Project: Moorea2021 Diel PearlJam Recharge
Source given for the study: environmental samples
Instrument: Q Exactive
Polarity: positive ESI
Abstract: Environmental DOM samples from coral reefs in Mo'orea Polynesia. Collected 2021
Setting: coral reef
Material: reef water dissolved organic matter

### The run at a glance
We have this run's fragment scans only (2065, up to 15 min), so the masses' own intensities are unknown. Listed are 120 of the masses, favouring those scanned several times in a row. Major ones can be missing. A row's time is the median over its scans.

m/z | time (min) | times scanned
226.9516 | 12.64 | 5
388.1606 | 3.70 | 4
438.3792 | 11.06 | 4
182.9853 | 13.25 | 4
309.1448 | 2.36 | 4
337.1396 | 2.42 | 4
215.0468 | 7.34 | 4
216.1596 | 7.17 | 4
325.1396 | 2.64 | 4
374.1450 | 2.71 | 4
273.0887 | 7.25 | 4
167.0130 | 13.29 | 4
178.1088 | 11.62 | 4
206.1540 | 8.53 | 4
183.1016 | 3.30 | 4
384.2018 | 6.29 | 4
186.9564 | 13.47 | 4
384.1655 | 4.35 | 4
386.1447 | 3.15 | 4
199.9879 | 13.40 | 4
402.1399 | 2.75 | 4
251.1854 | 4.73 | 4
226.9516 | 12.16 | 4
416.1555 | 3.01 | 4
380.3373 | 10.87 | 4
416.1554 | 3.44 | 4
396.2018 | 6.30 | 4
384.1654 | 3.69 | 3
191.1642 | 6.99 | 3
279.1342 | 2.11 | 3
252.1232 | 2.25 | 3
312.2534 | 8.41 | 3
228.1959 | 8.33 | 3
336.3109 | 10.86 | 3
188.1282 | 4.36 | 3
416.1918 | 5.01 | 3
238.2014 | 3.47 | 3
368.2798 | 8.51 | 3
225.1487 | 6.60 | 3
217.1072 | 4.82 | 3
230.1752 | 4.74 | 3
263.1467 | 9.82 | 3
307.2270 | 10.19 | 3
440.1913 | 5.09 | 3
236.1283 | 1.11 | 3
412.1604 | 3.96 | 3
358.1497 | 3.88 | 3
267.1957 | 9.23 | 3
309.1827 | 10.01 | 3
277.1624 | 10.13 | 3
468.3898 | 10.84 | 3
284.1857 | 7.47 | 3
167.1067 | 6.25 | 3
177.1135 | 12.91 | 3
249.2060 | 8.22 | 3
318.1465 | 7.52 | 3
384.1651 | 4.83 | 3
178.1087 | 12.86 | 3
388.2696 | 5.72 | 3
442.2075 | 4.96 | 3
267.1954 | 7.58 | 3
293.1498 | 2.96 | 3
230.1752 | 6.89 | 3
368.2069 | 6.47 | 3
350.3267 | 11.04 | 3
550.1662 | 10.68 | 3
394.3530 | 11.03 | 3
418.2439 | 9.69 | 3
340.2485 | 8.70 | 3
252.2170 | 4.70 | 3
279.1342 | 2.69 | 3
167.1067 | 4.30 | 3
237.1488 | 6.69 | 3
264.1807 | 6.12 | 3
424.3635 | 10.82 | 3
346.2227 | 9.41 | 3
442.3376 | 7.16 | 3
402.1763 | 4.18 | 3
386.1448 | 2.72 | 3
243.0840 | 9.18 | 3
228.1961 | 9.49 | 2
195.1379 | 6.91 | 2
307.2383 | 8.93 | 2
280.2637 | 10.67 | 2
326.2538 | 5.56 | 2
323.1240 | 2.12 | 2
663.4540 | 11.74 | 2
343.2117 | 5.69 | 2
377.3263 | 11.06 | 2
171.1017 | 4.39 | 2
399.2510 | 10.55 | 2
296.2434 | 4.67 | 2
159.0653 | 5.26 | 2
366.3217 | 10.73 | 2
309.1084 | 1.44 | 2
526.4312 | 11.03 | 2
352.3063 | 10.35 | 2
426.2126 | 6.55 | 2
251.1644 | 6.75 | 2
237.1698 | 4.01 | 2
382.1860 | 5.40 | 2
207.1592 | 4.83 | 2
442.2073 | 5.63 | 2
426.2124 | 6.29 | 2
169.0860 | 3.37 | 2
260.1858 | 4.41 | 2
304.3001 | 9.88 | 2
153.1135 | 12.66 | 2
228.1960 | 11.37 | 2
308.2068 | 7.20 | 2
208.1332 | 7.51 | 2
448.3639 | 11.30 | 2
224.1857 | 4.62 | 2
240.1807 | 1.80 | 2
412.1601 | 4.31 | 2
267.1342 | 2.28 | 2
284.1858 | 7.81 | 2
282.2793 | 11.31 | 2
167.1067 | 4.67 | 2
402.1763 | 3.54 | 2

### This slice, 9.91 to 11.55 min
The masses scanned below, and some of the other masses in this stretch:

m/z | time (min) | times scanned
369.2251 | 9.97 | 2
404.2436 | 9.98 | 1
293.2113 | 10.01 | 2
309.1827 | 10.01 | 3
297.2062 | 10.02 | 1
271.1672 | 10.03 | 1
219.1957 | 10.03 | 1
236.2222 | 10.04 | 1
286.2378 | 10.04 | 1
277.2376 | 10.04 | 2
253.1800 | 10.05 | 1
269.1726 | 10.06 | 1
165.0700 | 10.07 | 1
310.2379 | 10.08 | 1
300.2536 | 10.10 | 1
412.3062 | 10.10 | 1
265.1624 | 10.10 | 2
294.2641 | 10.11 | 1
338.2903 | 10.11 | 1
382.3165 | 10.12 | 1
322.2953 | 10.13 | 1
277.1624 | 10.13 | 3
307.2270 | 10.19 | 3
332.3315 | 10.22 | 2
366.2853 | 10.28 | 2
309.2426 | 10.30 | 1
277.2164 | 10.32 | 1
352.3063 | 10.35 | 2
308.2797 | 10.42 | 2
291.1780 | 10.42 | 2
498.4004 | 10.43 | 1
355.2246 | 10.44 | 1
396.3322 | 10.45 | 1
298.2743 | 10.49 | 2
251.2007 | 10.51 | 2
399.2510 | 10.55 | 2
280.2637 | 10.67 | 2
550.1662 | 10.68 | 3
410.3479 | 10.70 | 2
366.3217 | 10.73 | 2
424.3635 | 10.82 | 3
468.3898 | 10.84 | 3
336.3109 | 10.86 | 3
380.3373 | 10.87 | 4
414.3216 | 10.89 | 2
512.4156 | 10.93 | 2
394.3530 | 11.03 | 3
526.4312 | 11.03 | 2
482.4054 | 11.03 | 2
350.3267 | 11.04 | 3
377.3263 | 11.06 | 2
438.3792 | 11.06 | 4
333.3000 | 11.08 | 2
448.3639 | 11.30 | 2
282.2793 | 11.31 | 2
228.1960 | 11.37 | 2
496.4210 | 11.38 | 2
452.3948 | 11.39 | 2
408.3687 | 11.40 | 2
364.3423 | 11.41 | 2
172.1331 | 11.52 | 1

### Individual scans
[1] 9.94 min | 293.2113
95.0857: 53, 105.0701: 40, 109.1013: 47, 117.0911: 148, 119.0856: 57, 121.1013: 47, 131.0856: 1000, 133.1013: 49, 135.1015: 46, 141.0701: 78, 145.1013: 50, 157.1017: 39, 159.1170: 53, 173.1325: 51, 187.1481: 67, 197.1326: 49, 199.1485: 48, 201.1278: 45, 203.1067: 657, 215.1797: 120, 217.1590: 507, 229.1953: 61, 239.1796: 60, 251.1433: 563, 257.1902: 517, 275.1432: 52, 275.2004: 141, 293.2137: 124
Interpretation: Likely formula C18H28O3 ([M+H]+, ion C18H29O3+). (p = 0.85).
Assigned peaks:
95.0857 = C7H11+
109.1013 = C8H13+
117.0911 = C6H13O2+
119.0856 = C9H11+
121.1013 = C9H13+
131.0856 = C10H11+
133.1013 = C10H13+
135.1015 = C6H15O3+
141.0701 = C11H9+
145.1013 = C11H13+
159.1170 = C12H15+
173.1325 = C13H17+
187.1481 = C14H19+
197.1326 = C15H17+
199.1485 = C15H19+
215.1797 = C16H23+
217.1590 = C15H21O+
229.1953 = C17H25+
239.1796 = C18H23+
257.1902 = C18H25O+
275.2004 = C18H27O2+
293.2137 = C18H29O3+ (precursor)

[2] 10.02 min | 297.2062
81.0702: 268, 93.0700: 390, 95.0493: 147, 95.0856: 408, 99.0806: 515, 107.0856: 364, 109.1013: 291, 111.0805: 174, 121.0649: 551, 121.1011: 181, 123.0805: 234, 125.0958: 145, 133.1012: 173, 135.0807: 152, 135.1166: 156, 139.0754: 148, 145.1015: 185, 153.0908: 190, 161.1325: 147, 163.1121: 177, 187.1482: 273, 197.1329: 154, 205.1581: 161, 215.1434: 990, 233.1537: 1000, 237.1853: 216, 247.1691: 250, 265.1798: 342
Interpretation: Ion formula probably C17H29O4+. (p = 0.84).
Assigned peaks:
81.0702 = C6H9+
93.0700 = C7H9+
95.0493 = C6H7O+
95.0856 = C7H11+
99.0806 = C6H11O+
107.0856 = C8H11+
109.1013 = C8H13+
111.0805 = C7H11O+
121.0649 = C8H9O+
121.1011 = C9H13+
123.0805 = C8H11O+
125.0958 = C8H13O+
133.1012 = C10H13+
135.0807 = C9H11O+
135.1166 = C10H15+
139.0754 = C8H11O2+
145.1015 = C11H13+
153.0908 = C9H13O2+
161.1325 = C12H17+
163.1121 = C11H15O+
187.1482 = C14H19+
197.1329 = C15H17+
205.1581 = C14H21O+
215.1434 = C15H19O+
233.1537 = C15H21O2+
237.1853 = C15H25O2+
247.1691 = C16H23O2+
265.1798 = C16H25O3+

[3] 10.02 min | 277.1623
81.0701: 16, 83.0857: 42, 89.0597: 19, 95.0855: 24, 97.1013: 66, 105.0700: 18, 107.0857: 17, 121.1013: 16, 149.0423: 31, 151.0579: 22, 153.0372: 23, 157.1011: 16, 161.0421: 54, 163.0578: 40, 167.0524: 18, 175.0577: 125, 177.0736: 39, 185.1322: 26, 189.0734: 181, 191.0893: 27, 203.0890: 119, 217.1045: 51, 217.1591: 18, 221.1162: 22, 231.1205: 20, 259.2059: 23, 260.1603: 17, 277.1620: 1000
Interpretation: The ion is C17H25OS+. (p = 0.91).
Assigned peaks:
81.0701 = C6H9+
83.0857 = C6H11+
95.0855 = C7H11+
97.1013 = C7H13+
105.0700 = C8H9+
107.0857 = C8H11+
121.1013 = C9H13+
149.0423 = C9H9S+
151.0579 = C9H11S+
153.0372 = C8H9OS+
157.1011 = C12H13+
161.0421 = C10H9S+
163.0578 = C10H11S+
167.0524 = C9H11OS+
175.0577 = C11H11S+
177.0736 = C11H13S+
185.1322 = C14H17+
189.0734 = C12H13S+
191.0893 = C12H15S+
203.0890 = C13H15S+
217.1045 = C14H17S+
217.1591 = C15H21O+
231.1205 = C15H19S+
277.1620 = C17H25OS+ (precursor)

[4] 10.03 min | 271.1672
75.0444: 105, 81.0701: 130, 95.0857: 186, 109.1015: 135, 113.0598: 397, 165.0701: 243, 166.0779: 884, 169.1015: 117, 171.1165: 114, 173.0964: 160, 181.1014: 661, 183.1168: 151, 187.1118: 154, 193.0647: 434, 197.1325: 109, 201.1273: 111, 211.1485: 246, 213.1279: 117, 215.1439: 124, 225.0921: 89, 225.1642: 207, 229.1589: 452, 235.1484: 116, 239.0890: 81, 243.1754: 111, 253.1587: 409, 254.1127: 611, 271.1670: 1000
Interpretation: Likely formula C16H24O2 ([M+Na]+, ion C16H24NaO2+).

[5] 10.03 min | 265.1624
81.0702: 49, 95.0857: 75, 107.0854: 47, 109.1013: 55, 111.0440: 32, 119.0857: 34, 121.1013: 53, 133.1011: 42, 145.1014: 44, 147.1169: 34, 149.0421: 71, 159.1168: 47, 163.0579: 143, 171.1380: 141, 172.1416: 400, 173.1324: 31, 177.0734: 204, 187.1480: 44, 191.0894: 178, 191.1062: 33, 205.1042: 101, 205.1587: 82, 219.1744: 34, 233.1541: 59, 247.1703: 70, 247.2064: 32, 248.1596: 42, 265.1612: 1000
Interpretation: Ion formula probably C16H25OS+. (p = 0.89).
Assigned peaks:
81.0702 = C6H9+
95.0857 = C7H11+
107.0854 = C8H11+
109.1013 = C8H13+
119.0857 = C9H11+
121.1013 = C9H13+
133.1011 = C10H13+
145.1014 = C11H13+
147.1169 = C11H15+
149.0421 = C9H9S+
159.1168 = C12H15+
163.0579 = C10H11S+
173.1324 = C13H17+
177.0734 = C11H13S+
187.1480 = C14H19+
191.0894 = C12H15S+
205.1042 = C13H17S+
205.1587 = C14H21O+
219.1744 = C15H23O+
248.1596 = C16H24S+•
265.1612 = C16H25OS+ (precursor)

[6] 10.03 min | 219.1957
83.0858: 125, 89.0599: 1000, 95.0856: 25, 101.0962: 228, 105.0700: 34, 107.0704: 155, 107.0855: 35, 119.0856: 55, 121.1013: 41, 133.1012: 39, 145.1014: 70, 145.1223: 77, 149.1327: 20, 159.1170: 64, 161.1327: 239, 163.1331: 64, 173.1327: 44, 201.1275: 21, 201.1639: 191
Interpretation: [M+H]+ of C12H26O3; a weak lead is 1-[2-(2-butoxyethoxy)ethoxy]butane, CCCCOCCOCCOCCCC or something close to it. (p = 0.51). Class: Organooxygen compounds.
Assigned peaks:
83.0858 = C6H11+
101.0962 = C6H13O+
107.0704 = C4H11O3+
121.1013 = C9H13+
145.1223 = C8H17O2+
163.1331 = C8H19O3+

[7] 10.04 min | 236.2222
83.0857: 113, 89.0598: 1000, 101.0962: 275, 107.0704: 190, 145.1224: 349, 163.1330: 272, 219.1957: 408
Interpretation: Elutes with scan 6, and the two masses fit one molecule, C12H26O3, as [M+H]+ there and [M+NH4]+ here. Likely 1-[2-(2-butoxyethoxy)ethoxy]butane, CCCCOCCOCCOCCCC (C12H26O3, [M+NH4]+). (p = 0.80). Class: Organooxygen compounds.
Assigned peaks:
83.0857 = C6H11+
101.0962 = C6H13O+
107.0704 = C4H11O3+
163.1330 = C8H19O3+
219.1957 = C12H27O3+
Ranked candidates for C12H26O3 [M+NH4]+:
1-[2-(2-butoxyethoxy)ethoxy]butane, CCCCOCCOCCOCCCC 80%
other 20%

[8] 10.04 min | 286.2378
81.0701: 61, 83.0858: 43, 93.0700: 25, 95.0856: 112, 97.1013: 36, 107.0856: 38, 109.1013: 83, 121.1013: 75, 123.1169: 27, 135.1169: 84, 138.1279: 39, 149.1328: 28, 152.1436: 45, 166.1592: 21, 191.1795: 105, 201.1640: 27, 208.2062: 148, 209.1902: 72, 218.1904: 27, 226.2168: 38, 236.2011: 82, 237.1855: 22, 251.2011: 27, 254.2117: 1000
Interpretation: The ion is C16H32NO3+. (p = 1.00).
Assigned peaks:
81.0701 = C6H9+
83.0858 = C6H11+
95.0856 = C7H11+
109.1013 = C8H13+
121.1013 = C9H13+
135.1169 = C10H15+
152.1436 = C10H18N+
191.1795 = C14H23+
208.2062 = C14H26N+
209.1902 = C14H25O+
236.2011 = C15H26NO+
254.2117 = C15H28NO2+

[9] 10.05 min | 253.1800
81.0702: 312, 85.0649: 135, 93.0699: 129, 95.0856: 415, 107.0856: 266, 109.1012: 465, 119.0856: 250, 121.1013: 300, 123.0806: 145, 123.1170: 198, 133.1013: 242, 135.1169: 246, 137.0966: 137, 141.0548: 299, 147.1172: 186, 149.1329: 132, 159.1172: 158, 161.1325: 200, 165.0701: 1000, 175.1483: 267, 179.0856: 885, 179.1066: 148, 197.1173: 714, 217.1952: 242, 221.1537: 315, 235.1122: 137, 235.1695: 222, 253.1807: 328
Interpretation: Likely formula C15H24O3 ([M+H]+, ion C15H25O3+). (p = 0.92).
Assigned peaks:
81.0702 = C6H9+
85.0649 = C5H9O+
93.0699 = C7H9+
95.0856 = C7H11+
107.0856 = C8H11+
109.1012 = C8H13+
119.0856 = C9H11+
121.1013 = C9H13+
123.0806 = C8H11O+
123.1170 = C9H15+
133.1013 = C10H13+
135.1169 = C10H15+
137.0966 = C9H13O+
141.0548 = C7H9O3+
147.1172 = C11H15+
149.1329 = C11H17+
159.1172 = C12H15+
161.1325 = C12H17+
175.1483 = C13H19+
179.1066 = C11H15O2+
197.1173 = C11H17O3+
221.1537 = C14H21O2+
235.1695 = C15H23O2+
253.1807 = C15H25O3+ (precursor)

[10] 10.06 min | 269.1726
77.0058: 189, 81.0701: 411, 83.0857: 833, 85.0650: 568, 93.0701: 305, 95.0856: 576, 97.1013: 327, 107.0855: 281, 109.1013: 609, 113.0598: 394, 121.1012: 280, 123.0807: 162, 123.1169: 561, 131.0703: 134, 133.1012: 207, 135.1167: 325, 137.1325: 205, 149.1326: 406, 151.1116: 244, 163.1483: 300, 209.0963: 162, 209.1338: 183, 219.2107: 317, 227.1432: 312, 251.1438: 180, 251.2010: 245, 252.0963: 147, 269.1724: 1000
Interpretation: Ion formula probably C13H26NaO4+. (p = 0.88).
Assigned peaks:
81.0701 = C6H9+
83.0857 = C6H11+
85.0650 = C5H9O+
93.0701 = C7H9+
95.0856 = C7H11+
97.1013 = C7H13+
107.0855 = C8H11+
109.1013 = C8H13+
113.0598 = C6H9O2+
121.1012 = C9H13+
123.0807 = C8H11O+
123.1169 = C9H15+
131.0703 = C6H11O3+
133.1012 = C10H13+
135.1167 = C10H15+
137.1325 = C10H17+
149.1326 = C11H17+
151.1116 = C10H15O+
163.1483 = C12H19+
269.1724 = C13H26NaO4+ (precursor)

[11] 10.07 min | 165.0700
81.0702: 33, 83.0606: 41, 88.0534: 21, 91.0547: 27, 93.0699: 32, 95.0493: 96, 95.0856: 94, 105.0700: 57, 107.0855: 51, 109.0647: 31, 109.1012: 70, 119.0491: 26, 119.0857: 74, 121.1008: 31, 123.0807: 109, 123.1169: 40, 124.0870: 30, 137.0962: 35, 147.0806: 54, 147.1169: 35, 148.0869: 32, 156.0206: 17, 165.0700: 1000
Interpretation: Unassigned.

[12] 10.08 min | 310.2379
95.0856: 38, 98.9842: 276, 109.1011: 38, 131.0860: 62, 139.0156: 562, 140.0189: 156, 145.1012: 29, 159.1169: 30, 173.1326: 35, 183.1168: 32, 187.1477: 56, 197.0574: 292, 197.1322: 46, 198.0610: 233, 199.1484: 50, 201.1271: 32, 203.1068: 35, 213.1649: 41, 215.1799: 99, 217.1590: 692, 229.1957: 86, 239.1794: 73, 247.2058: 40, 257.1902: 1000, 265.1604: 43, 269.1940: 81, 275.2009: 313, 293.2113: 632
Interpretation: Elutes with scan 1, and the two masses fit one molecule, C18H28O3, as [M+H]+ there and [M+NH4]+ here. That would make the ion C18H32NO3+.
Assigned peaks:
131.0860 = C10H11+
197.1322 = C15H17+
199.1484 = C15H19+
213.1649 = C16H21+
215.1799 = C16H23+
217.1590 = C15H21O+
229.1957 = C17H25+
239.1794 = C18H23+
247.2058 = C17H27O+
257.1902 = C18H25O+
275.2009 = C18H27O2+
293.2113 = C18H29O3+

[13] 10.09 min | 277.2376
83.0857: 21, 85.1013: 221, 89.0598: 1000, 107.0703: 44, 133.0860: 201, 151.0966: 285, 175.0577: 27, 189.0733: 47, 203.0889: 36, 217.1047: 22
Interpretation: Likely 2-[2-(2-nonoxyethoxy)ethoxy]ethanol, CCCCCCCCCOCCOCCOCCO (C15H32O4, [M+H]+). (p = 0.74). Class: Organooxygen compounds.
Assigned peaks:
85.1013 = C6H13+
107.0703 = C4H11O3+
151.0966 = C6H15O4+
Ranked candidates for C15H32O4 [M+H]+:
2-[2-(2-nonoxyethoxy)ethoxy]ethanol, CCCCCCCCCOCCOCCOCCO 74%
2-[2-[2-(2-methyloctoxy)ethoxy]ethoxy]ethanol, CCCCCCC(C)COCCOCCOCCO 3%
other 23%

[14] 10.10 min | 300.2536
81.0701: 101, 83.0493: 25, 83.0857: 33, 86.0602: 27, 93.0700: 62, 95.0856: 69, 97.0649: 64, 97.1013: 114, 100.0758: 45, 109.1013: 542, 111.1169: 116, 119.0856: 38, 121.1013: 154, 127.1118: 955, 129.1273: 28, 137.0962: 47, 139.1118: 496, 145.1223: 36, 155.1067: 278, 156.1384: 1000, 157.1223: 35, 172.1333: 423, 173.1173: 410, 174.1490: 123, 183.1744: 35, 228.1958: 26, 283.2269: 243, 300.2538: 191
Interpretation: The ion is C17H34NO3+. (p = 0.99).
Assigned peaks:
81.0701 = C6H9+
93.0700 = C7H9+
95.0856 = C7H11+
97.0649 = C6H9O+
97.1013 = C7H13+
100.0758 = C5H10NO+
109.1013 = C8H13+
111.1169 = C8H15+
121.1013 = C9H13+
127.1118 = C8H15O+
137.0962 = C9H13O+
139.1118 = C9H15O+
155.1067 = C9H15O2+
156.1384 = C9H18NO+
172.1333 = C9H18NO2+
173.1173 = C9H17O3+
174.1490 = C9H20NO2+
283.2269 = C17H31O3+
300.2538 = C17H34NO3+ (precursor)

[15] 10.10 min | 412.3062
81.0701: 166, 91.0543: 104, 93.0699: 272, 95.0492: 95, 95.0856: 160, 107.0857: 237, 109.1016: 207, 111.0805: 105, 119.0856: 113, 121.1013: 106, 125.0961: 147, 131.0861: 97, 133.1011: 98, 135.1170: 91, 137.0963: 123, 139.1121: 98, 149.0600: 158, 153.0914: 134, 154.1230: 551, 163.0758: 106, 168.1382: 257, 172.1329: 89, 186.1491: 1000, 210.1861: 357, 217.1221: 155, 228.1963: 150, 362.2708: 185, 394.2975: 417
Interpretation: Likely formula C23H41NO5 ([M+H]+, ion C23H42NO5+). (p = 0.87).
Assigned peaks:
81.0701 = C6H9+
91.0543 = C7H7+
93.0699 = C7H9+
95.0492 = C6H7O+
95.0856 = C7H11+
107.0857 = C8H11+
109.1016 = C8H13+
111.0805 = C7H11O+
119.0856 = C9H11+
121.1013 = C9H13+
125.0961 = C8H13O+
131.0861 = C10H11+
133.1011 = C10H13+
135.1170 = C10H15+
137.0963 = C9H13O+
139.1121 = C9H15O+
149.0600 = C9H9O2+
153.0914 = C9H13O2+
154.1230 = C9H16NO+
163.0758 = C10H11O2+
168.1382 = C10H18NO+
172.1329 = C9H18NO2+
186.1491 = C10H20NO2+
210.1861 = C13H24NO+
217.1221 = C14H17O2+
228.1963 = C13H26NO2+

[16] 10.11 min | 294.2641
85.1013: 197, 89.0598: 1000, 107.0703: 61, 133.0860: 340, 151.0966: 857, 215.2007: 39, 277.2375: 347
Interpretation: Elutes with scan 13, and together they fit one molecule, C15H32O4, as [M+H]+ there and [M+NH4]+ here. The ion is then C15H36NO4+.
Assigned peaks:
85.1013 = C6H13+
107.0703 = C4H11O3+
151.0966 = C6H15O4+
277.2375 = C15H33O4+
Ranked candidates for C15H32O4 [M+NH4]+:
2-[2-(2-nonoxyethoxy)ethoxy]ethanol, CCCCCCCCCOCCOCCOCCO 45%
2-[2-[2-(7-methyloctoxy)ethoxy]ethoxy]ethanol, CC(C)CCCCCCOCCOCCOCCO 4%
other 51%

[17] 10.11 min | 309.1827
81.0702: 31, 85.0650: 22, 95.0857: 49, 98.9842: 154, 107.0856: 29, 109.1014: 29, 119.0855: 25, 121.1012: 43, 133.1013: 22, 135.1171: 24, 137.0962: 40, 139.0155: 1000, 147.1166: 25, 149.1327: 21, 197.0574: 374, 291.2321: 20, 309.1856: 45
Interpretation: Ion formula probably C19H26NaO2+. This ion alone may not settle the call. (p = 0.64).
Assigned peaks:
95.0857 = C7H11+
121.1012 = C9H13+
137.0962 = C9H13O+
197.0574 = C11H10NaO2+
309.1856 = C19H26NaO2+ (precursor)

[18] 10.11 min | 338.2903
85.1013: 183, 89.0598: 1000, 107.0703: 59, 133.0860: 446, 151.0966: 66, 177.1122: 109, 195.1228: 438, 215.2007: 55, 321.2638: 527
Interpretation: Likely formula C17H36O5 ([M+NH4]+, ion C17H40NO5+). (p = 1.00). Class: Organooxygen compounds.
Assigned peaks:
85.1013 = C6H13+
107.0703 = C4H11O3+
151.0966 = C6H15O4+
195.1228 = C8H19O5+
321.2638 = C17H37O5+
Ranked candidates for C17H36O5 [M+NH4]+:
2-[2-[2-(2-nonoxyethoxy)ethoxy]ethoxy]ethanol, CCCCCCCCCOCCOCCOCCOCCO 34%
2-[2-[2-[2-(7-methyloctoxy)ethoxy]ethoxy]ethoxy]ethanol, CC(C)CCCCCCOCCOCCOCCOCCO 6%
other 60%

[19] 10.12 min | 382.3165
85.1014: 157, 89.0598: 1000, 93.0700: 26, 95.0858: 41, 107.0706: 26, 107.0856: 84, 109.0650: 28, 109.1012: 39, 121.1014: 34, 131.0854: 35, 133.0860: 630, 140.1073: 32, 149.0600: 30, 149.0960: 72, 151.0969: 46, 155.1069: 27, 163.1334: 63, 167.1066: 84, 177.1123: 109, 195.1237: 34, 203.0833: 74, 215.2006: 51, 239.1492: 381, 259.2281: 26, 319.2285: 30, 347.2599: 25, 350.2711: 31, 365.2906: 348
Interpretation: [M+NH4]+ of C19H40O6; a weak lead is 3,6,9,12,15-Pentaoxatetracosan-1-ol, CCCCCCCCCOCCOCCOCCOCCOCCO or something close to it. (p = 0.50). Class: Organooxygen compounds.
Assigned peaks:
85.1014 = C6H13+
89.0598 = C4H9O2+
95.0858 = C7H11+
107.0856 = C8H11+
133.0860 = C6H13O3+
149.0960 = C10H13O+
151.0969 = C6H15O4+
163.1334 = C8H19O3+
167.1066 = C10H15O2+
177.1123 = C8H17O4+
239.1492 = C10H23O6+
365.2906 = C19H41O6+
Ranked candidates for C19H40O6 [M+NH4]+:
3,6,9,12,15-Pentaoxatetracosan-1-ol, CCCCCCCCCOCCOCCOCCOCCOCCO 18%
other 82%

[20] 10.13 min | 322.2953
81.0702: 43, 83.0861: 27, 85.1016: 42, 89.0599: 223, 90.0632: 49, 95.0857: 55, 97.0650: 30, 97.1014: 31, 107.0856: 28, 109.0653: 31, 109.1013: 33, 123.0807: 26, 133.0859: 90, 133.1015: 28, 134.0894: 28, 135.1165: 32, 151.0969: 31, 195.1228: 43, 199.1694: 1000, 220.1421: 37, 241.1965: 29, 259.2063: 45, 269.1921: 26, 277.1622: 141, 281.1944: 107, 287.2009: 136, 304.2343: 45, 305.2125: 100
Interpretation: Ion formula probably C17H40NO4+. Some main peaks are unassigned, so the spectrum may be mixed.

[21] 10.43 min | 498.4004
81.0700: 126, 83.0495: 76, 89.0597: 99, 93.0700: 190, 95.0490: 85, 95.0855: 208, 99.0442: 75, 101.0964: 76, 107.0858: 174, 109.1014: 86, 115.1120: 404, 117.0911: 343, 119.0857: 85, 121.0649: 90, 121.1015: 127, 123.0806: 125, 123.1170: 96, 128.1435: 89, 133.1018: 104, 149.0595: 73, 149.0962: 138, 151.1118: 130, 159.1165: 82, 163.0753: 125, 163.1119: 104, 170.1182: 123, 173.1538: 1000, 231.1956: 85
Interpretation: Likely formula C25H52O8 ([M+NH4]+, ion C25H56NO8+). (p = 0.90). Class: Organooxygen compounds. A better scan would help confirm this.
Assigned peaks:
81.0700 = C6H9+
83.0495 = C5H7O+
89.0597 = C4H9O2+
93.0700 = C7H9+
95.0490 = C6H7O+
95.0855 = C7H11+
99.0442 = C5H7O2+
101.0964 = C6H13O+
107.0858 = C8H11+
109.1014 = C8H13+
115.1120 = C7H15O+
117.0911 = C6H13O2+
119.0857 = C9H11+
121.0649 = C8H9O+
121.1015 = C9H13+
123.0806 = C8H11O+
123.1170 = C9H15+
133.1018 = C10H13+
149.0595 = C9H9O2+
149.0962 = C10H13O+
151.1118 = C10H15O+
159.1165 = C12H15+
163.0753 = C10H11O2+
163.1119 = C11H15O+
170.1182 = C9H16NO2+
173.1538 = C10H21O2+
231.1956 = C13H27O3+
Ranked candidates for C25H52O8 [M+NH4]+:
CCCCOCC(C)OCC(C)OCC(C)OCC(C)OCC(C)OCC(C)OCC(C)O 24%
CC(C)COC(C)COC(C)COC(C)COC(C)COC(C)COC(C)COC(C)CO 4%
CCCCOC(C)COC(C)COC(C)COC(C)COC(C)COC(C)COC(C)CO 3%
other 69%

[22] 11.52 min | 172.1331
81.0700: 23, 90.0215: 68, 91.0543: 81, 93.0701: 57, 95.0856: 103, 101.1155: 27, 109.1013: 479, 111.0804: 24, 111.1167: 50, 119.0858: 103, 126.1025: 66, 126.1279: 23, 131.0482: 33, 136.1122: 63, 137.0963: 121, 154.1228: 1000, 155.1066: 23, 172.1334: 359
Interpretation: Formula C9H17NO2, ion [M+H]+. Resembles gabapentin (NCC1(CC(=O)O)CCCCC1) but not peak for peak; possibly an isomer. (Carboxylic acids and derivatives).
Assigned peaks:
81.0700 = C6H9+
91.0543 = C7H7+
93.0701 = C7H9+
95.0856 = C7H11+
109.1013 = C8H13+
119.0858 = C9H11+
126.1279 = C8H16N+
136.1122 = C9H14N+
137.0963 = C9H13O+
154.1228 = C9H16NO+
155.1066 = C9H15O2+
172.1334 = C9H18NO2+ (precursor)

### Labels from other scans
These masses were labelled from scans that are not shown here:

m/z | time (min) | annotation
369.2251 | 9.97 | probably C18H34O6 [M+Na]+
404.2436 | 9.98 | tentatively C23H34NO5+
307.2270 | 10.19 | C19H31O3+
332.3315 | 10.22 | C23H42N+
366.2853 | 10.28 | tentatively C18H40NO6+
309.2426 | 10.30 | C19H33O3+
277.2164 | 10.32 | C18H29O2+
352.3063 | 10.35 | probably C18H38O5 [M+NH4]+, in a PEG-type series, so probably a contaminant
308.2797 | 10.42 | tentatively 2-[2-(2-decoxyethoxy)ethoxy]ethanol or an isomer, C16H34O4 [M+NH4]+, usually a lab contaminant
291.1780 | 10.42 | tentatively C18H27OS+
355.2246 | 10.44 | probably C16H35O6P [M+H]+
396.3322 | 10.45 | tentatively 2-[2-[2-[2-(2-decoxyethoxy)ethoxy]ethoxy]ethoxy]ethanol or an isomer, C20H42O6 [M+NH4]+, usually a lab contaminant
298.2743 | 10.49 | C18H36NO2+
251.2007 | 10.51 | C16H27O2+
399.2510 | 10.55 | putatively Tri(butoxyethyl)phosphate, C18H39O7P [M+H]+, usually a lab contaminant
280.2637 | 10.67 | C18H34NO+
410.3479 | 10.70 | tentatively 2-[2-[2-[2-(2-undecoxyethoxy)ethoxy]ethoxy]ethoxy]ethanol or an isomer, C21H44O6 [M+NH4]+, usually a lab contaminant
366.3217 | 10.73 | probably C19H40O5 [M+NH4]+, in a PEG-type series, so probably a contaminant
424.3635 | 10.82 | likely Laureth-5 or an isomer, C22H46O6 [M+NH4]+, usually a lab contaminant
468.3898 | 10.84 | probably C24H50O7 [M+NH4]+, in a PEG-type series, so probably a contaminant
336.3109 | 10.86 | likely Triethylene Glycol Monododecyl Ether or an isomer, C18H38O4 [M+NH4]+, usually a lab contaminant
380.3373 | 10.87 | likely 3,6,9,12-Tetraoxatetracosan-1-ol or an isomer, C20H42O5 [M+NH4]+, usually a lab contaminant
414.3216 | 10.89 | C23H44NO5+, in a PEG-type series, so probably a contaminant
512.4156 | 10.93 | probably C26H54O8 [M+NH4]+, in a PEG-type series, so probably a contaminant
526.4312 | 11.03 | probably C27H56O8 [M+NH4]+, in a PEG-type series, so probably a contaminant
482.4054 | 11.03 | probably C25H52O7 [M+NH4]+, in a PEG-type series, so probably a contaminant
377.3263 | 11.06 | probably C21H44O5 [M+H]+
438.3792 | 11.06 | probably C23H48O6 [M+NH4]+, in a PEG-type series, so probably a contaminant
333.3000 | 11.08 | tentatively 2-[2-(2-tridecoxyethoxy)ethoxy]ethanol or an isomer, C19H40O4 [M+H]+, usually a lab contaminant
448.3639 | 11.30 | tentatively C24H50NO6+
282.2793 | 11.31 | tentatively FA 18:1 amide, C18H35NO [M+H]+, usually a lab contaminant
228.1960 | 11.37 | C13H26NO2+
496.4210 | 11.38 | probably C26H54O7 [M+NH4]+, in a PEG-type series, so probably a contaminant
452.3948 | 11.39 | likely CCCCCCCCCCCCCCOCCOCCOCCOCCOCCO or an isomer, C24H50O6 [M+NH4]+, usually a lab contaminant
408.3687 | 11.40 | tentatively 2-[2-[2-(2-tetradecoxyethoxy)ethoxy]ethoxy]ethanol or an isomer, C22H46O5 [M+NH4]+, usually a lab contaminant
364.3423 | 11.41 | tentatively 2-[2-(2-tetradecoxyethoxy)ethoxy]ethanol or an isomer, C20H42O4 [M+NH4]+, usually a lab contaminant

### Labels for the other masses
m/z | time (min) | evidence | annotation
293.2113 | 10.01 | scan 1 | probably C18H28O3 [M+H]+
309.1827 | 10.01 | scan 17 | tentatively C19H26NaO2+
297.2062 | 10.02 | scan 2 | tentatively C17H29O4+
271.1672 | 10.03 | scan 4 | probably C16H24O2 [M+Na]+
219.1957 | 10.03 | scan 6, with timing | probably [M+H]+ of the molecule that gives 236.2222 (likely 1-[2-(2-butoxyethoxy)ethoxy]butane), usually a lab contaminant
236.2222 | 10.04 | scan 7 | likely 1-[2-(2-butoxyethoxy)ethoxy]butane, C12H26O3 [M+NH4]+, usually a lab contaminant
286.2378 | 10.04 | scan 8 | C16H32NO3+
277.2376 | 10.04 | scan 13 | likely 2-[2-(2-nonoxyethoxy)ethoxy]ethanol, C15H32O4 [M+H]+, usually a lab contaminant
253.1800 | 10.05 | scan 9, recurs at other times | probably C15H24O3 [M+H]+ (perhaps background, or a peak's tail)
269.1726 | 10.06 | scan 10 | tentatively C13H26NaO4+
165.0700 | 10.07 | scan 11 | unknown
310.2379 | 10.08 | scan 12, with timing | probably [M+NH4]+ of the molecule that gives 293.2113 (C18H28O3)
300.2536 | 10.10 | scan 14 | C17H34NO3+
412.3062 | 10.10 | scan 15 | probably C23H41NO5 [M+H]+
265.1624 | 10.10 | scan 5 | tentatively C16H25OS+
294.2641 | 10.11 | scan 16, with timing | probably [M+NH4]+ of the molecule that gives 277.2376 (likely 2-[2-(2-nonoxyethoxy)ethoxy]ethanol), usually a lab contaminant
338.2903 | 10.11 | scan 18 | probably C17H36O5 [M+NH4]+
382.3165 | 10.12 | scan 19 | tentatively 3,6,9,12,15-Pentaoxatetracosan-1-ol or an isomer, C19H40O6 [M+NH4]+, usually a lab contaminant
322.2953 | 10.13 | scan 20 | tentatively C17H40NO4+ (the spectrum may be mixed)
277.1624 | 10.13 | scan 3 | C17H25OS+
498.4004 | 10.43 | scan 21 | probably C25H52O8 [M+NH4]+, in a PEG-type series, so probably a contaminant
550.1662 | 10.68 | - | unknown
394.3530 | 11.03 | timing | probably [M+NH4]+ of the molecule that gives 377.3263 (C21H44O5)
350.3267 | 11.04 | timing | probably [M+NH4]+ of the molecule that gives 333.3000 (tentatively 2-[2-(2-tridecoxyethoxy)ethoxy]ethanol or an isomer), usually a lab contaminant
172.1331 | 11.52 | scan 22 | tentatively gabapentin or an isomer, C9H17NO2 [M+H]+

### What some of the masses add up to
- At 10.01 min, 2 masses probably come from one molecule, C18H28O3: 293.2113 [M+H]+ and 310.2379 [M+NH4]+.
- At 10.04 min, 2 masses probably come from one molecule, likely 1-[2-(2-butoxyethoxy)ethoxy]butane (C12H26O3), usually a lab contaminant: 236.2222 [M+NH4]+ and 219.1957 [M+H]+.
- At 10.04 min, 2 masses probably come from one molecule, likely 2-[2-(2-nonoxyethoxy)ethoxy]ethanol (C15H32O4), usually a lab contaminant: 277.2376 [M+H]+ and 294.2641 [M+NH4]+.
- At 11.06 min, 2 masses probably come from one molecule, C21H44O5: 377.3263 [M+H]+ and 394.3530 [M+NH4]+.
- At 11.08 min, 2 masses probably come from one molecule, tentatively 2-[2-(2-tridecoxyethoxy)ethoxy]ethanol or an isomer (C19H40O4), usually a lab contaminant: 333.3000 [M+H]+ and 350.3267 [M+NH4]+.